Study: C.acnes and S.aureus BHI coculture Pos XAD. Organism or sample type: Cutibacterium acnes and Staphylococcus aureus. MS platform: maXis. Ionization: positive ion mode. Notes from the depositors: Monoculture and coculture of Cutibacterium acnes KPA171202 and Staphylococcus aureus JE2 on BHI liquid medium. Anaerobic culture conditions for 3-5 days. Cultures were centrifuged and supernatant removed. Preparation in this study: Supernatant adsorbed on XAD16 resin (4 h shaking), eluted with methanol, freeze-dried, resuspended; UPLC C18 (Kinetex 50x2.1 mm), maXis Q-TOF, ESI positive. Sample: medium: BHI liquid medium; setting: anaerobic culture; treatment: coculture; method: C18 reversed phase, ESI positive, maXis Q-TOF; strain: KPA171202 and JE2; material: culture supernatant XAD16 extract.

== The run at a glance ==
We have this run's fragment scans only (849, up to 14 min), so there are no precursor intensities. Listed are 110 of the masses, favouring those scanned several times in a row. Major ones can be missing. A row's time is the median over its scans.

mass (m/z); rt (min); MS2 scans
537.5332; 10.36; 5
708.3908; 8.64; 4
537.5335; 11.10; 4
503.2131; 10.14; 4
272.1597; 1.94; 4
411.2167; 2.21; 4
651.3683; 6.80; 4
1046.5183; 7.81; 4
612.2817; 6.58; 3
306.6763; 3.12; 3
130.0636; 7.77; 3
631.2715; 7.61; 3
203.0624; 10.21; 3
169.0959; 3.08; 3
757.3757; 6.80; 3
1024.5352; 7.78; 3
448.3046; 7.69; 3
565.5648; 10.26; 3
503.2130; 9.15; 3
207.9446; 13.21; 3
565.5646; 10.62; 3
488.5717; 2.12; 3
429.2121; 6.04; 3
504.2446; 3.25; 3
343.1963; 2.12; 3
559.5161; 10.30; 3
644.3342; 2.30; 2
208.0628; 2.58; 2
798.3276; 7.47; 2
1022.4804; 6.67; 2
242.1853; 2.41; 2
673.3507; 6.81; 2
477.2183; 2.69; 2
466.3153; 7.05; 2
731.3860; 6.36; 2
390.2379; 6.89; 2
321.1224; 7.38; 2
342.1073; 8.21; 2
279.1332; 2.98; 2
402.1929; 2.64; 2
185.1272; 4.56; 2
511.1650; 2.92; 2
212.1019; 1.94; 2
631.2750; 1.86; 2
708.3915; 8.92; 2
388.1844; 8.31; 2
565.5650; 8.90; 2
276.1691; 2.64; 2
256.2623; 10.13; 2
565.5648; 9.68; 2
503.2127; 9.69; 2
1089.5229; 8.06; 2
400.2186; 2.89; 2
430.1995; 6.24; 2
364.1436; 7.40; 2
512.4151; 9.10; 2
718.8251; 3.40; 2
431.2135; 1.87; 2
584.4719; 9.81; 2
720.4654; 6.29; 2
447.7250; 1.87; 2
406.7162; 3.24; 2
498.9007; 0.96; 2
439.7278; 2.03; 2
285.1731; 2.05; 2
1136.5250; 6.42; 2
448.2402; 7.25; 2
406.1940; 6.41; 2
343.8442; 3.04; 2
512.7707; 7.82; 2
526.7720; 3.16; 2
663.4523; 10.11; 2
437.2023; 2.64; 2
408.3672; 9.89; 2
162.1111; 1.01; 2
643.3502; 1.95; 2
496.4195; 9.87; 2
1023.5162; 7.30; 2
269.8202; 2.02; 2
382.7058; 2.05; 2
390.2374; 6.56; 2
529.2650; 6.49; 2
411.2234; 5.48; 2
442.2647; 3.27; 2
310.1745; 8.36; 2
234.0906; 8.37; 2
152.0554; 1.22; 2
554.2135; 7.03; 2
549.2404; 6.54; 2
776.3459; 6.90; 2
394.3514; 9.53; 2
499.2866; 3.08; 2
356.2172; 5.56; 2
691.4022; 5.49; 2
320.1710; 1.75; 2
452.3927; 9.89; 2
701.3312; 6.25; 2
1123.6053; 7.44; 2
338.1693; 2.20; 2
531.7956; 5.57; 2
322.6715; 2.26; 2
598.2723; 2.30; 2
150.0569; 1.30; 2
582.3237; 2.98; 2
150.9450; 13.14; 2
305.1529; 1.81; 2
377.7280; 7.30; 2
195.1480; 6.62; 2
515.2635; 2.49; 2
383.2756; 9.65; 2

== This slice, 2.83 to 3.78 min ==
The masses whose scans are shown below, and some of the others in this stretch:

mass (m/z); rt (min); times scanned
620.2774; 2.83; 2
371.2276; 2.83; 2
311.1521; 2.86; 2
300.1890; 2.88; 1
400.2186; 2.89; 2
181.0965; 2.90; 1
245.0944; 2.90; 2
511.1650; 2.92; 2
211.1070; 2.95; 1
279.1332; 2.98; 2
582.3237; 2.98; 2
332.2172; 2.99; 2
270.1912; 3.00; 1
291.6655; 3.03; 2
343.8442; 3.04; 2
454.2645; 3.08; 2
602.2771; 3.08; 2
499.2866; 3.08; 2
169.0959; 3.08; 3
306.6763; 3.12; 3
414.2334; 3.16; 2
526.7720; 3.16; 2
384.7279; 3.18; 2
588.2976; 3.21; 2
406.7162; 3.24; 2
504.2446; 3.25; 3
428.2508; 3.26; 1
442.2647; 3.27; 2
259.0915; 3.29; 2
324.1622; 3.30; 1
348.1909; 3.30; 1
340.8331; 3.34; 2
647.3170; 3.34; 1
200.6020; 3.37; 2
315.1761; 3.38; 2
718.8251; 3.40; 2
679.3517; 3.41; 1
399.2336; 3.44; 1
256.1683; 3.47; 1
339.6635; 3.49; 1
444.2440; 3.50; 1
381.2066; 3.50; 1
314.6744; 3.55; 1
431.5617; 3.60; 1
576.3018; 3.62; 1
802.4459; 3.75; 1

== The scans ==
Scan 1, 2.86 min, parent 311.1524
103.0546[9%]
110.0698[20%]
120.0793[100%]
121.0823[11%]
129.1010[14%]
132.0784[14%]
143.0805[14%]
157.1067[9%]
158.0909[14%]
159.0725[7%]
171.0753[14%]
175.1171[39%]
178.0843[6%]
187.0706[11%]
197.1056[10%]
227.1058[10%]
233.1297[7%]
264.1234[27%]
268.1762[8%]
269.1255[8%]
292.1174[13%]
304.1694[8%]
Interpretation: By mass alone: 143.0805 C6H11N2O2+, 103.0546 C8H7+.

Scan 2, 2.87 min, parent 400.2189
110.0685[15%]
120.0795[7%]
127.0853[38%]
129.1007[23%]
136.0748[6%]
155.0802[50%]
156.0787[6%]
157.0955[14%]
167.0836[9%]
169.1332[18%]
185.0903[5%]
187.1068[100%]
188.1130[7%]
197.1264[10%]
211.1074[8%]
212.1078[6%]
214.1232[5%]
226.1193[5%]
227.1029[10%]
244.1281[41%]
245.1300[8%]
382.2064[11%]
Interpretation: Ion C17H30N5O6+, likely [M+H]+ of C17H29N5O6; structure open. Likely class: Polypeptides.
Fragment ions: 382.2064: C17H28N5O5+ (loss of H2O); 244.1281: C10H18N3O4+; 227.1029: C10H15N2O4+; 214.1232: C14H16NO+; 211.1074: C10H15N2O3+; 187.1068: C8H15N2O3+; 169.1332: C9H17N2O+; 155.0802: C7H11N2O2+; 136.0748: C8H10NO+; 127.0853: C6H11N2O+; 120.0795: C8H10N+

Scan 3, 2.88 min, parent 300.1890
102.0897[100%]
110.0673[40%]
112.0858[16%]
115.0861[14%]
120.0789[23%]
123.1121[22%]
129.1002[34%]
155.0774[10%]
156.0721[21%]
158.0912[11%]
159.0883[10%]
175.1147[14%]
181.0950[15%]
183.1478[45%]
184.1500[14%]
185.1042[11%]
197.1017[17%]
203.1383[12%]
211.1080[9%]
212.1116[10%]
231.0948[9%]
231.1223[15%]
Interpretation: By mass alone: 158.0912 C6H12N3O2+, 115.0861 C5H11N2O+, 112.0858 C5H10N3+.

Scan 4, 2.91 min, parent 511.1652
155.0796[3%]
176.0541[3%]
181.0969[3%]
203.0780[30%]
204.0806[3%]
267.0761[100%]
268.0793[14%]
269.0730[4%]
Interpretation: Best ion formula, uncertain: C20H32N4NaO6S2+. Likely class: Carboxylic acids and derivatives.

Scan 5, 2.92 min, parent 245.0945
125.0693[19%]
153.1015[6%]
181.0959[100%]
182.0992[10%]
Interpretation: [M+H]+ of C10H16N2O3S; a weak lead is Cyclo(L-Pro-OMet), C[S+]([O-])CCC1NC(=O)C2CCCN2C1=O or something close to it.
Fragment ions: 181.0959: C9H13N2O2+ (loss of CH4OS); 153.1015: C8H13N2O+ (loss of C2H4O2S)

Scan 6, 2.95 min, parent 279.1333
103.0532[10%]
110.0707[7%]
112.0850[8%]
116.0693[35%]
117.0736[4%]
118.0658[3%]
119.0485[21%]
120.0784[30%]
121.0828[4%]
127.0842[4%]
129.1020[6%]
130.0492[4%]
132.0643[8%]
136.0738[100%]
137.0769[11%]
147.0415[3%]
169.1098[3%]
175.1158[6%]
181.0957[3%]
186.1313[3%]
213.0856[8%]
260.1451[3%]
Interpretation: Best ion formula, uncertain: C14H19N2O4+. A better scan would help confirm this.

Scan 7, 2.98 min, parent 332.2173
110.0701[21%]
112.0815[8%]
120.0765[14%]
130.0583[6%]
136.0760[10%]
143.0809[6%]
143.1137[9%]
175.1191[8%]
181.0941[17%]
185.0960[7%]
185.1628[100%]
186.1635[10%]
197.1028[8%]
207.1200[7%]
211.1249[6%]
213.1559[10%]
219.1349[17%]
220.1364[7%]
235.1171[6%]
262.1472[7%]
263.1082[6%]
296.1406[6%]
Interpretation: Best ion formula, uncertain: C15H30N3O5+.

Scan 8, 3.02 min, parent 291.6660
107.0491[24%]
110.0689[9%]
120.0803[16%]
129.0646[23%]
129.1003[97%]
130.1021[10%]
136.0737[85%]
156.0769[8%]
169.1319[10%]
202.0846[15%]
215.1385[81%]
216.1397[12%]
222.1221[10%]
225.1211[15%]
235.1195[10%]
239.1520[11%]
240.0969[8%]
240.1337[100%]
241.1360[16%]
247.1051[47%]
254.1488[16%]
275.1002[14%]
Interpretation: Unassigned.

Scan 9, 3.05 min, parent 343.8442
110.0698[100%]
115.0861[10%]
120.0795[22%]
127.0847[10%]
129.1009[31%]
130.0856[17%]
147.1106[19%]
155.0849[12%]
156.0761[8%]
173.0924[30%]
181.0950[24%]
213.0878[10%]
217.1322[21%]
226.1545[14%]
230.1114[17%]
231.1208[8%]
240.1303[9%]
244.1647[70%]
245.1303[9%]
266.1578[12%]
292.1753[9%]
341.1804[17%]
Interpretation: By mass alone: 120.0795 C8H10N+, 115.0861 C5H11N2O+. Commonly read as 120.0795 (phenylalanine immonium), though other structures fit.

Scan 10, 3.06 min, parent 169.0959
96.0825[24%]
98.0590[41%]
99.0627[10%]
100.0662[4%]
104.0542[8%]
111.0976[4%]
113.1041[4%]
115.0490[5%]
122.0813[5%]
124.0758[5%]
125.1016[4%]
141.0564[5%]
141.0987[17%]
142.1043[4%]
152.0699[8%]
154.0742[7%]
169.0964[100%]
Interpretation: Ion formula C8H13N2O2+; adduct and structure open. A better scan would help confirm this.

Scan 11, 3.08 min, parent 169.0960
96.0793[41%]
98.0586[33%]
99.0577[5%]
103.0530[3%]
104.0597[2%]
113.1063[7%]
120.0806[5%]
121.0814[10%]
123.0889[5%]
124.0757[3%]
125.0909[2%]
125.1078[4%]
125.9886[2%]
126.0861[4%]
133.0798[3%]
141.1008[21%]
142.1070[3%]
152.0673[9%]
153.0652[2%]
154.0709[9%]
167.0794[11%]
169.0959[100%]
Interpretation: Ion formula C8H13N2O2+; adduct and structure open. A better scan would help confirm this.

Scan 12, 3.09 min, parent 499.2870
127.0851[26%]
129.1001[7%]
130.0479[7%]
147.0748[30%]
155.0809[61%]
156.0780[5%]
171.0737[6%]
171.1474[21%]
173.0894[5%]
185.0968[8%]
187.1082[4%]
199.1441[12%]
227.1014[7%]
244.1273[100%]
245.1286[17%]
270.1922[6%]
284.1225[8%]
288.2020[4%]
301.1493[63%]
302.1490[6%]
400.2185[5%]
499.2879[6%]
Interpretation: Ion C22H39N6O7+, likely [M+H]+ of C22H38N6O7; structure open. Likely class: Polypeptides.
Structure candidates for C22H38N6O7 [M+H]+, most likely first: CC(C)C(N)C(=O)NC(C(=O)NCC(=O)N1CCCC1C(=O)NC(CCC(N)=O)C(=O)O)C(C)C (in silico): 0.17; not listed: 0.83
Fragment ions: 499.2879: C22H39N6O7+ precursor; 400.2185: C17H30N5O6+ (loss of C5H9NO); 301.1493: C12H21N4O5+; 288.2020: C12H26N5O3+; 284.1225: C12H18N3O5+; 270.1922: C12H24N5O2+; 227.1014: C10H15N2O4+; 199.1441: C10H19N2O2+; 187.1082: C8H15N2O3+; 155.0809: C7H11N2O2+

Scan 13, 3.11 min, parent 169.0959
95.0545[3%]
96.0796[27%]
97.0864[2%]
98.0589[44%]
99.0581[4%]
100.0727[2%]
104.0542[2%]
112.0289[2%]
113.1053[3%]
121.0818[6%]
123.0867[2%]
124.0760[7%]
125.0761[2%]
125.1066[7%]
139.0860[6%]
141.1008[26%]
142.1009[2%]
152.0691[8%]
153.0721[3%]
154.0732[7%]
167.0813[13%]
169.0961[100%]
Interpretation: Ion C8H13N2O2+, likely [M+H]+ of C8H12N2O2; structure open.
Structure candidates for C8H12N2O2 [M+H]+, most likely first: Cyclo(-Ala-Pro), CC1N=C(O)C2CCCN2C1=O: 0.49; 3-methyl-6-propan-2-ylidenepiperazine-2,5-dione, CC(C)=C1NC(=O)C(C)NC1=O: 0.15; not listed: 0.36
Fragment ions: 169.0961: C8H13N2O2+ precursor; 154.0732: C7H10N2O2+•; 152.0691: C8H10NO2+ (loss of NH3); 141.1008: C7H13N2O+ (loss of CO); 139.0860: C7H11N2O+ (loss of CH2O); 125.1066: C7H13N2+ (loss of CO2); 124.0760: C7H10NO+ (loss of CH3NO); 98.0589: C5H8NO+ (loss of C3H5NO); 96.0796: C6H10N+ (loss of C2H3NO2)

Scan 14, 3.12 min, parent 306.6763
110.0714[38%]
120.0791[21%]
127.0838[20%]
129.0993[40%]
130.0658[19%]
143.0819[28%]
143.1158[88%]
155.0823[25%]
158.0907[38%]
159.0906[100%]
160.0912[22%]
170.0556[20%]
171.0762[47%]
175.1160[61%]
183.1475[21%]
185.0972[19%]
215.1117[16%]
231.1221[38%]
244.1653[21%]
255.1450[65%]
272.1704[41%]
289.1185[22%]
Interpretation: Unassigned.

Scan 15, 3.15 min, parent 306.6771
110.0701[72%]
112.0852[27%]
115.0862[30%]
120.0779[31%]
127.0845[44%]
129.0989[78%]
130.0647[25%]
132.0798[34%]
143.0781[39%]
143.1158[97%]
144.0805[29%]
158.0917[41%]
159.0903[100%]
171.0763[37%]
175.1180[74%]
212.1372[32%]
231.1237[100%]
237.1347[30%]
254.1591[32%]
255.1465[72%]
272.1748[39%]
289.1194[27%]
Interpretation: Unassigned.

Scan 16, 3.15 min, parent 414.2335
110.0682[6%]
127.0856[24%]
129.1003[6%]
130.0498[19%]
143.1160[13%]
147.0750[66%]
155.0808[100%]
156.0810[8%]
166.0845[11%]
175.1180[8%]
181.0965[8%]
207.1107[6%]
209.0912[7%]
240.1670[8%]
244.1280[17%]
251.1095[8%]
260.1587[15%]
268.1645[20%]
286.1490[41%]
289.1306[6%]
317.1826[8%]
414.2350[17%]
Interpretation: [M+H]+ of C18H31N5O6; a weak lead is CC(C)CC(NC(=O)CNC(=O)C1CCCN1)C(=O)NC(CCC(N)=O)C(=O)O or something close to it. Likely class: Polypeptides.
Structure candidates for C18H31N5O6 [M+H]+, most likely first: CC(C)CC(NC(=O)CNC(=O)C1CCCN1)C(=O)NC(CCC(N)=O)C(=O)O: 0.19; CCC(C)C(NC(=O)CNC(=O)C1CCCN1)C(=O)NC(CCC(N)=O)C(=O)O (in silico): 0.05; not listed: 0.76
Fragment ions: 414.2350: C18H32N5O6+ precursor; 286.1490: C11H20N5O4+; 268.1645: C13H22N3O3+; 260.1587: C11H22N3O4+; 244.1280: C10H18N3O4+; 240.1670: C7H22N5O4+; 209.0912: C10H13N2O3+; 181.0965: C9H13N2O2+; 175.1180: C6H15N4O2+; 166.0845: C7H10N4O+•; 156.0810: C11H10N+; 155.0808: C7H11N2O2+; 130.0498: C5H8NO3+; 127.0856: C6H11N2O+

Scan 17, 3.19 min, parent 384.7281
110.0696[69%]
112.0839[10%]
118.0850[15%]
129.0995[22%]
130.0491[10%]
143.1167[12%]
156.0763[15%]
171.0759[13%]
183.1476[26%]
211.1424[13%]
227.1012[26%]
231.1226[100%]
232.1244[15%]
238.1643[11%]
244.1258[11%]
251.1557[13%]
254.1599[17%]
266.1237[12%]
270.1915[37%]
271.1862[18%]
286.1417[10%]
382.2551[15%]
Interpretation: By mass alone: 130.0491 C5H8NO3+, 118.0850 C5H12NO2+.

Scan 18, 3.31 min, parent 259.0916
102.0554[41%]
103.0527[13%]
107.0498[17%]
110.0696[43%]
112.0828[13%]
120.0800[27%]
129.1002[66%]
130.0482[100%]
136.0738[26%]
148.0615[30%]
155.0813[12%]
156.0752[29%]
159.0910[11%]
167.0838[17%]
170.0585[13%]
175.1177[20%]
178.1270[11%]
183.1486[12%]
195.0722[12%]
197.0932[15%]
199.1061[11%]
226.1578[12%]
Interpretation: Ion formula C10H15N2O6+; adduct and structure open. A better scan would help confirm this.

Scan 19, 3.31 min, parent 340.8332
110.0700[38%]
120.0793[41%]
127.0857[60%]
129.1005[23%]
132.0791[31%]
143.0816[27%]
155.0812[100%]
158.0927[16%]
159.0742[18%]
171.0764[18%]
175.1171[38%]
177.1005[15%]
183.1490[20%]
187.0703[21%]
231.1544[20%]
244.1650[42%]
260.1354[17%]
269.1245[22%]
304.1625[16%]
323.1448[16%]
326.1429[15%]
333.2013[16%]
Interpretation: Unknown.

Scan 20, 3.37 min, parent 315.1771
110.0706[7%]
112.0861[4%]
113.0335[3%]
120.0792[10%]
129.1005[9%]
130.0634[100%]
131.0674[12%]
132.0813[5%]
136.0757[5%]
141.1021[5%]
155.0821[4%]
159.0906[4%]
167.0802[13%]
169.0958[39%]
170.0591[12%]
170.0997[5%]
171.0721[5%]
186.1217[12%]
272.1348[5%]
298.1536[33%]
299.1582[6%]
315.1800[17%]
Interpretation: By mass alone: 110.0706 C5H8N3+.

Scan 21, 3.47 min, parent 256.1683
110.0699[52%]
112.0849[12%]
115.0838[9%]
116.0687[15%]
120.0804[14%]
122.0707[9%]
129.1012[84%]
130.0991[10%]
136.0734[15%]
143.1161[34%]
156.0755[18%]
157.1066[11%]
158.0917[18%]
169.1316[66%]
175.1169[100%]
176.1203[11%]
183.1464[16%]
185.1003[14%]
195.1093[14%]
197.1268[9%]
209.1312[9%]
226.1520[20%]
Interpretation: By mass alone: 120.0804 C8H10N+.

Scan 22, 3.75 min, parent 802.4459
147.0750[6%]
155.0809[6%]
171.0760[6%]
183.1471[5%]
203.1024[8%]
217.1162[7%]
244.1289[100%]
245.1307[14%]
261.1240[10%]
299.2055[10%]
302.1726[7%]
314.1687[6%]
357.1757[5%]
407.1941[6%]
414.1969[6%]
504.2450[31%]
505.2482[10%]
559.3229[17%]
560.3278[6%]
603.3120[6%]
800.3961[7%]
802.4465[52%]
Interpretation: Ion C38H60N9O10+, likely [M+H]+ of C38H59N9O10; structure open. Likely class: Carboxylic acids and derivatives.
Structure candidates for C38H59N9O10 [M+H]+, most likely first: CC(NC(=O)C(N)CCCCN)C(=O)NC(C(=O)N1CCCC1C(=O)NC(Cc1ccc(O)cc1)C(=O)N1CCCC1C(=O)NC(CCC(N)=O)C(=O)O)C(C)C: 0.52; CC(N)C(=O)NC(CCCCN)C(=O)NC(C(=O)N1CCCC1C(=O)NC(Cc1ccc(O)cc1)C(=O)N1CCCC1C(=O)NC(CCC(N)=O)C(=O)O)C(C)C (in silico): 0.04; not listed: 0.44
Fragment ions: 802.4465: C38H60N9O10+ precursor; 171.0760: C7H11N2O3+; 155.0809: C7H11N2O2+; 147.0750: C5H11N2O3+

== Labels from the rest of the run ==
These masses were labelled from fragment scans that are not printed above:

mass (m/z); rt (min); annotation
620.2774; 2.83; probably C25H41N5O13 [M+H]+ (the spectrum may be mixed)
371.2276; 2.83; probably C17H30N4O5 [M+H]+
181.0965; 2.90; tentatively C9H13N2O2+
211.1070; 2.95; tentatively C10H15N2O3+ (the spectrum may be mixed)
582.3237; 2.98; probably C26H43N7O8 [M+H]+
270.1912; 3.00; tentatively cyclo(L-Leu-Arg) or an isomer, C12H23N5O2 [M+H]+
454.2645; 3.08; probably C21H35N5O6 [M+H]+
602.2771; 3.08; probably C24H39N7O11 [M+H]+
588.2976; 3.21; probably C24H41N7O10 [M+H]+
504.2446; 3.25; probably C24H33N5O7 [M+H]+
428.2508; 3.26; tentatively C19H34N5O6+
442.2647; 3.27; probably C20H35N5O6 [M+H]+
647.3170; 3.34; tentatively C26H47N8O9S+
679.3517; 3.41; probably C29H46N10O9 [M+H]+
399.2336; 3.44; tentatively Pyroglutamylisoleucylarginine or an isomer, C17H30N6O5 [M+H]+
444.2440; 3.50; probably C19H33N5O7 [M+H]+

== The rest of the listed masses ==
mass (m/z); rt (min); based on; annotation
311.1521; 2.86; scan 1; unknown
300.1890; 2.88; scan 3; unknown
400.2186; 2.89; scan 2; probably C17H29N5O6 [M+H]+
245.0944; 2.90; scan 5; tentatively Cyclo(L-Pro-OMet) or an isomer, C10H16N2O3S [M+H]+
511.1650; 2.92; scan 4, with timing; probably [2M+Na]+ of the molecule that gives 245.0944 (tentatively Cyclo(L-Pro-OMet) or an isomer)
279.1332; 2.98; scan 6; tentatively C14H19N2O4+
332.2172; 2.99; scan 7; tentatively C15H30N3O5+
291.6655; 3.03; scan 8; unknown
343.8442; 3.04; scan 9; unknown
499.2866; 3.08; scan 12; probably C22H38N6O7 [M+H]+
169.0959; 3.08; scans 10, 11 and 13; probably C8H12N2O2 [M+H]+
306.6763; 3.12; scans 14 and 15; unknown
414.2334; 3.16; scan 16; tentatively CC(C)CC(NC(=O)CNC(=O)C1CCCN1)C(=O)NC(CCC(N)=O)C(=O)O or an isomer, C18H31N5O6 [M+H]+
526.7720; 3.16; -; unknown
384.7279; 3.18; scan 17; unknown
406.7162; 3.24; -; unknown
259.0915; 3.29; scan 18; probably C10H15N2O6+
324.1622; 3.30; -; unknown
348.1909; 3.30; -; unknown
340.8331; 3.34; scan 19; unknown
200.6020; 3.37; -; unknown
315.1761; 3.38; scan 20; unknown
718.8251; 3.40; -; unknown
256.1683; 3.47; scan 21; unknown
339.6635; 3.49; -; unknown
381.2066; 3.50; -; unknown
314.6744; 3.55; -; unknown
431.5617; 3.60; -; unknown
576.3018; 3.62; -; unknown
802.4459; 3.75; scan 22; probably C38H59N9O10 [M+H]+

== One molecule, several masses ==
- At 2.90 min, 2 masses probably come from one molecule, tentatively Cyclo(L-Pro-OMet) or an isomer (C10H16N2O3S): 245.0944 [M+H]+ and 511.1650 [2M+Na]+.